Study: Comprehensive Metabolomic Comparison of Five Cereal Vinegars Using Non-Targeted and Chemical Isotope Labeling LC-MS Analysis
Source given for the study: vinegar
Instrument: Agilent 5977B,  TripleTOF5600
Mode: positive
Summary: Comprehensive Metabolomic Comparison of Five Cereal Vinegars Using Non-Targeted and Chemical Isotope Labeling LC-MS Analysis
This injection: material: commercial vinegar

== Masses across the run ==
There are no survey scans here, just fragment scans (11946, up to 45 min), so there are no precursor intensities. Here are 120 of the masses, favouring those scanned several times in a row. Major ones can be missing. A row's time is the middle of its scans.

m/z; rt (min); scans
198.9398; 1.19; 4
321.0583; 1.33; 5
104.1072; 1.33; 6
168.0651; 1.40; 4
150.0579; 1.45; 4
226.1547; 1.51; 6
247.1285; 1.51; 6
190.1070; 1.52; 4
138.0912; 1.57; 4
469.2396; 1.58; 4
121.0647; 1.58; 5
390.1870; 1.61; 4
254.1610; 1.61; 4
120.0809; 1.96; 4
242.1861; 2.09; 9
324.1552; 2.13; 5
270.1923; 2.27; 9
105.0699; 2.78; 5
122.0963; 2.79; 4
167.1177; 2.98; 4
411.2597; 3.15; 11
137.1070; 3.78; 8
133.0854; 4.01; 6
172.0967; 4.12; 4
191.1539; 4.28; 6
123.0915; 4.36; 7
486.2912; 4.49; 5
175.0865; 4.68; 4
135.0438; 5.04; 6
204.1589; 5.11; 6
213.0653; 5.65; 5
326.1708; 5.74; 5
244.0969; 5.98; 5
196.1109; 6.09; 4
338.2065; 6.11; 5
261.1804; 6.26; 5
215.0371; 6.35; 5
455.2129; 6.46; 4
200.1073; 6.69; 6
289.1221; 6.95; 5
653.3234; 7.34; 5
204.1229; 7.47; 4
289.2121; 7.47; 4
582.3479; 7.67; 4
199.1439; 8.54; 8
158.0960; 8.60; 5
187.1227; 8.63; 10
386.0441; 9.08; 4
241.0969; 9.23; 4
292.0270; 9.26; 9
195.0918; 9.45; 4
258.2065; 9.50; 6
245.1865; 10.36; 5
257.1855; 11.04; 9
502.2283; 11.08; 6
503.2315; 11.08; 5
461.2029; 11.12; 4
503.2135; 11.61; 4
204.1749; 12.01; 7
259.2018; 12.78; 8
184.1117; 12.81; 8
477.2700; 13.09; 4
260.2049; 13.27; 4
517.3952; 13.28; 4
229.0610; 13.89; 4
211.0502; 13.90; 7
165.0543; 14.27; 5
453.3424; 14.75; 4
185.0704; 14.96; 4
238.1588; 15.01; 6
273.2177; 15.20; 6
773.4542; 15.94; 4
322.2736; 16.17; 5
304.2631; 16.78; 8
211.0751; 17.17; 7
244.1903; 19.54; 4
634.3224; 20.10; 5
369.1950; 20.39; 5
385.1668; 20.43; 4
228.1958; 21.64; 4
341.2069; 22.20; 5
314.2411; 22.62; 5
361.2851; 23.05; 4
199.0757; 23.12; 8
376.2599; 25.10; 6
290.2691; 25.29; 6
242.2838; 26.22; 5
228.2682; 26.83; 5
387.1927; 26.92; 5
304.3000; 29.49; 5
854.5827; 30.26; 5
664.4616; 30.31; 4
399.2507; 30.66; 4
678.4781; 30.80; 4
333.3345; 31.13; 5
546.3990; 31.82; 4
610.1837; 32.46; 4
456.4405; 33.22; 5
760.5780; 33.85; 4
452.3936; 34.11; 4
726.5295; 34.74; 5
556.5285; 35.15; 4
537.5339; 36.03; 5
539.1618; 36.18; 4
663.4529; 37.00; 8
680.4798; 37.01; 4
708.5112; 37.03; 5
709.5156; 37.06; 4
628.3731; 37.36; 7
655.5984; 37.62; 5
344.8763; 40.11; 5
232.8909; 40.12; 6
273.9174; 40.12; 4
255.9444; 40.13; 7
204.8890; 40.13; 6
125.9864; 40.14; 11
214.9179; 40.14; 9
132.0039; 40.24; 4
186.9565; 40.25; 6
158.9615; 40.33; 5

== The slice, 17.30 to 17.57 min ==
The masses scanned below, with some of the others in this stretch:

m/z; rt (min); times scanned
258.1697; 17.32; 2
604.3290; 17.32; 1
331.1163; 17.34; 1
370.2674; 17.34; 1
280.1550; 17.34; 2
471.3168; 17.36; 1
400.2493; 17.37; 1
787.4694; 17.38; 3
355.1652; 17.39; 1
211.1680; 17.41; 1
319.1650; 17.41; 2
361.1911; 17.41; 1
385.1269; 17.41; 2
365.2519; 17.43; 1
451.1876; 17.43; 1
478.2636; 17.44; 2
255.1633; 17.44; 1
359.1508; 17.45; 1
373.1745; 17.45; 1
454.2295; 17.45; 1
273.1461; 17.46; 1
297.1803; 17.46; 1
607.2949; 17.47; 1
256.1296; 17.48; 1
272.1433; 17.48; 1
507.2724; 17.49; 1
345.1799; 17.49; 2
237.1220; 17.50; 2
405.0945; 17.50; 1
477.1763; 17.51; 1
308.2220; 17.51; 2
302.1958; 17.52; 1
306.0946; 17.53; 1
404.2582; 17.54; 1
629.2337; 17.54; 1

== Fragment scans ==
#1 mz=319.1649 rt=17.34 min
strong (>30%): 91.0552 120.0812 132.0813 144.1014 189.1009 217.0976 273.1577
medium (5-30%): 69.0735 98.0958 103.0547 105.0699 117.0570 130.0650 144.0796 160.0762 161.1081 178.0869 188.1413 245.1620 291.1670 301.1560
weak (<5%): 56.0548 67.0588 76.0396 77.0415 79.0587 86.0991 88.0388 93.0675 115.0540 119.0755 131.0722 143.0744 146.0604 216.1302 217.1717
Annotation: Ion C17H23N2O4+, likely [M+H]+ of C17H22N2O4; structure open.
Peak assignments:
  91.0552 C7H7+
  98.0958 C6H12N+
  103.0547 C8H7+
  105.0699 C8H9+
  120.0812 C8H10N+ loss of C9H13NO4
  130.0650 C9H8N+ loss of C8H15NO4
  132.0813 C9H10N+ loss of C8H13NO4
  144.1014 C7H14NO2+ loss of C10H9NO2
  160.0762 C10H10NO+ loss of C7H13NO3
  161.1081 C10H13N2+ loss of C7H10O4
  178.0869 C10H12NO2+ loss of C7H11NO2
  217.0976 C12H13N2O2+ loss of C5H10O2
  217.1717 C14H21N2+ loss of C3H2O4
  301.1560 C17H21N2O3+ loss of H2O

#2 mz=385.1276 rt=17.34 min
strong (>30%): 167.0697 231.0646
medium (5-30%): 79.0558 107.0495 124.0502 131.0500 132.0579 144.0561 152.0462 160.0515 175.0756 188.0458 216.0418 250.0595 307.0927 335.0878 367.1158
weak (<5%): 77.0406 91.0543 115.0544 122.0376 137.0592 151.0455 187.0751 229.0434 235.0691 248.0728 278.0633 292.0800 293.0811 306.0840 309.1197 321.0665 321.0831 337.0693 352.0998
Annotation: The ion is C21H21O7+.
Peak assignments:
  91.0543 C7H7+
  107.0495 C7H7O+
  115.0544 C9H7+
  131.0500 C9H7O+
  160.0515 C10H8O2+•
  167.0697 C9H11O3+
  175.0756 C11H11O2+
  216.0418 C12H8O4+•
  231.0646 C13H11O4+ loss of C8H10O3
  337.0693 C19H13O6+
  367.1158 C21H19O6+ loss of H2O

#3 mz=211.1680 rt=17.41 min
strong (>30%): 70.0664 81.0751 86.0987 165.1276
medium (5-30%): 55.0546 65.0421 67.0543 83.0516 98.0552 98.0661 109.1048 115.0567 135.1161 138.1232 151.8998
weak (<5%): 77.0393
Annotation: Mass differences fit C2H6O to 165.1276. Low-mass fragments fit 67.0543 C5H7+, 55.0546 C4H7+.

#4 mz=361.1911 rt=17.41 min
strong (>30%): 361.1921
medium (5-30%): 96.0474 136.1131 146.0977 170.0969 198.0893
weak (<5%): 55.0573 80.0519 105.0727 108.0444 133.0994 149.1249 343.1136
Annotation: Tentative composition C23H25N2O2+.
Structure candidates for C23H24N2O2 [M+H]+, most likely first:
  Cc1nc2ccccc2c(C)c1CC(=O)NCC1COc2ccccc2C1 17%
  not listed 83%
Peak assignments:
  108.0444 C6H6NO+
  136.1131 C9H14N+
  146.0977 C10H12N+
  170.0969 C12H12N+ loss of C11H13NO2
  361.1921 C23H25N2O2+ precursor

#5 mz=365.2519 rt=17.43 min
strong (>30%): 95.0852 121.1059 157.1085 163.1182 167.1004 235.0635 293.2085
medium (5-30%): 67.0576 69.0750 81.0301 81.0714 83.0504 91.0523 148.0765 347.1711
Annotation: Low-mass fragments fit 95.0852 C7H11+, 83.0504 C5H7O+.

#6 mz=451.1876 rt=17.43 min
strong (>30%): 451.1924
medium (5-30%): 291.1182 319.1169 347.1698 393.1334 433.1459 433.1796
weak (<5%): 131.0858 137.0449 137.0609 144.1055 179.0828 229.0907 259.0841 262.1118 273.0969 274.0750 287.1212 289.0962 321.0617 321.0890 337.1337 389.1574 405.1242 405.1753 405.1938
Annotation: Mass differences fit H2O to 433.1796. Low-mass fragments fit 131.0858 C10H11+.

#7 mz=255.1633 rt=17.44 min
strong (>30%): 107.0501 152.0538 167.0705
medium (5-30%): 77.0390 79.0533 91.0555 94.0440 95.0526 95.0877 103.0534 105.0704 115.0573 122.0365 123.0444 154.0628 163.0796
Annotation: Low-mass fragments fit 105.0704 C8H9+, 91.0555 C7H7+, 77.0390 C6H5+.

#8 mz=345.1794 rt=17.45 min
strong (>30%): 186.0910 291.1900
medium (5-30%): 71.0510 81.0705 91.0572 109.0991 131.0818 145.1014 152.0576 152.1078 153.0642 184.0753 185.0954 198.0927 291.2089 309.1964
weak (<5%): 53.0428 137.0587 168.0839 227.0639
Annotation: Tentative composition C19H25N2O4+.
Peak assignments:
  81.0705 C6H9+
  131.0818 C5H11N2O2+
  145.1014 C11H13+
  152.0576 C7H8N2O2+•
  152.1078 C9H14NO+ loss of C10H11NO3
  184.0753 C12H10NO+ loss of C7H15NO3
  185.0954 C13H13O+ loss of C6H12N2O3
  186.0910 C12H12NO+ loss of C7H13NO3
  198.0927 C13H12NO+ loss of C6H13NO3

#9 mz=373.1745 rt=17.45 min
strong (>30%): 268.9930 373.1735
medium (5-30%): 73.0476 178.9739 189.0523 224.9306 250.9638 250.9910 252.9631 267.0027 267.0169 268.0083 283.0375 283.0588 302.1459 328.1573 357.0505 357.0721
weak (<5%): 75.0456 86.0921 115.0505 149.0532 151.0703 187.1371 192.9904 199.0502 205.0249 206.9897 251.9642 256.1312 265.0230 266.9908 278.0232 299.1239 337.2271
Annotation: Tentative composition C20H25N2O5+. Another ion of the same compound would help confirm this. Much of the strong signal is not assigned to this ion.

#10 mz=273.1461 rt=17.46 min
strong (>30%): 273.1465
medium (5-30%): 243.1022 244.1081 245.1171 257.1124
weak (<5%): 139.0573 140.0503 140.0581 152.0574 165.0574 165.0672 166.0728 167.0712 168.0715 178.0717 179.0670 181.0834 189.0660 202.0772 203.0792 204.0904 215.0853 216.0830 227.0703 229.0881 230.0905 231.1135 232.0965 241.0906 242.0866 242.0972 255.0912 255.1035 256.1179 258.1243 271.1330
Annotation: The ion is C20H18N+. What was isolated is the M+1 isotope of that ion.

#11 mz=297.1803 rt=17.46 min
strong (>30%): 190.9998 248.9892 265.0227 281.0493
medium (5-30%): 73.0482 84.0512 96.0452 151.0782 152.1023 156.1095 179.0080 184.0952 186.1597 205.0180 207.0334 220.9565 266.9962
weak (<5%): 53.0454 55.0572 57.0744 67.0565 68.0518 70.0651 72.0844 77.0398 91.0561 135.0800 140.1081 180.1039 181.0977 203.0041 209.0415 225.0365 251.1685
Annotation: Reads as siloxane background ion.

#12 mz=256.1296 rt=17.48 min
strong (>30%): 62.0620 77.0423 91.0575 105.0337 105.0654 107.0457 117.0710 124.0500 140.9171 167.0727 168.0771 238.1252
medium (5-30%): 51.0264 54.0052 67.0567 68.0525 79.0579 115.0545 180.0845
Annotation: Low-mass fragments fit 115.0545 C9H7+, 105.0654 C3H9N2O2+.

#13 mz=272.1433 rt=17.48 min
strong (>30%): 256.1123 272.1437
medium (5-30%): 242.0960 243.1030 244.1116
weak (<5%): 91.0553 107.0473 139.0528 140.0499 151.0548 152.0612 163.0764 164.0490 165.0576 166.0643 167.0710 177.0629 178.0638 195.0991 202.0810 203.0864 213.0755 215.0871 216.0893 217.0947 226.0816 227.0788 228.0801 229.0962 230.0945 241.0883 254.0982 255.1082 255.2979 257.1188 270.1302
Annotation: Ion C20H18N+, likely [M+H]+ of C20H17N; structure open. Likely class: Indoles and derivatives.
Peak assignments:
  140.0499 C10H6N+ loss of C10H12
  151.0548 C12H7+ loss of C8H11N
  166.0643 C12H8N+ loss of C8H10
  203.0864 C16H11+ loss of C4H7N
  215.0871 C17H11+ loss of C3H7N
  242.0960 C18H12N+ loss of C2H6
  244.1116 C18H14N+ loss of C2H4
  256.1123 C19H14N+ loss of CH4
  272.1437 C20H18N+ precursor

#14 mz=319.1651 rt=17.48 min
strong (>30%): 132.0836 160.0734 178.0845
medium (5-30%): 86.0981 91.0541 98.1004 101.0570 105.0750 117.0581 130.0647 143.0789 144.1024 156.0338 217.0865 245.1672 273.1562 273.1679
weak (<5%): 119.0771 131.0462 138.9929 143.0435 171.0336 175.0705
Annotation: The ion is C17H23N2O4+.

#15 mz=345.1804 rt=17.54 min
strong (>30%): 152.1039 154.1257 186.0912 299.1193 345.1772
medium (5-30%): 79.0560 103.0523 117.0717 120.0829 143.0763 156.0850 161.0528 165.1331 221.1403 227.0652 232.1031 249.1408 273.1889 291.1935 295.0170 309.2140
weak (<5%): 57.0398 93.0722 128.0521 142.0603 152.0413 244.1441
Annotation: Ion C19H25N2O4+, likely [M+H]+ of C19H24N2O4; structure open. Much of the strong signal is not assigned to this ion.

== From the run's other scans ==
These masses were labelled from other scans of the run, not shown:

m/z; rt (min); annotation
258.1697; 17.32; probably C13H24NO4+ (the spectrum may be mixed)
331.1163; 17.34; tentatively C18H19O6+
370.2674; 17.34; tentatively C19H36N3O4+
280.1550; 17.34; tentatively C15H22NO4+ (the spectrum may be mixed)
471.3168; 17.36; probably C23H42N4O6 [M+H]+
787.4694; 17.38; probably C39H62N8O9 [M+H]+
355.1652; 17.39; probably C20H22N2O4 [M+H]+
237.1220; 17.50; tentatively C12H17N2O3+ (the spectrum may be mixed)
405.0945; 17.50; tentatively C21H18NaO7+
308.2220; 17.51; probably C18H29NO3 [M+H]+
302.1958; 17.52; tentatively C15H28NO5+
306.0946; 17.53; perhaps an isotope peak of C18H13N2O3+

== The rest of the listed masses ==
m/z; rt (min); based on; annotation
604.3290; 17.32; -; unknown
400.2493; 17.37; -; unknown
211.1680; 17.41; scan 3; unknown
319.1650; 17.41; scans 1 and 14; probably C17H22N2O4 [M+H]+
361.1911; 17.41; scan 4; tentatively C23H25N2O2+
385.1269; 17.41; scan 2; C21H21O7+
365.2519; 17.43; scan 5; unknown
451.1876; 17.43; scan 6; unknown
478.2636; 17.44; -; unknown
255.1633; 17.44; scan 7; unknown
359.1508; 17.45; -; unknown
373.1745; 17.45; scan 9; tentatively C20H25N2O5+ (the spectrum may be mixed)
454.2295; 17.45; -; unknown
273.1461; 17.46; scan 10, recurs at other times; perhaps an isotope peak of C20H18N+ (perhaps background, or a peak's tail)
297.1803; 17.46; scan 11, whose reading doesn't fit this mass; unknown
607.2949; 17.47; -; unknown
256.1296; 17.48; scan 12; unknown
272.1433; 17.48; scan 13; probably C20H17N [M+H]+
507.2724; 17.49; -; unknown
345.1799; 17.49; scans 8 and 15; probably C19H24N2O4 [M+H]+ (the spectrum may be mixed)
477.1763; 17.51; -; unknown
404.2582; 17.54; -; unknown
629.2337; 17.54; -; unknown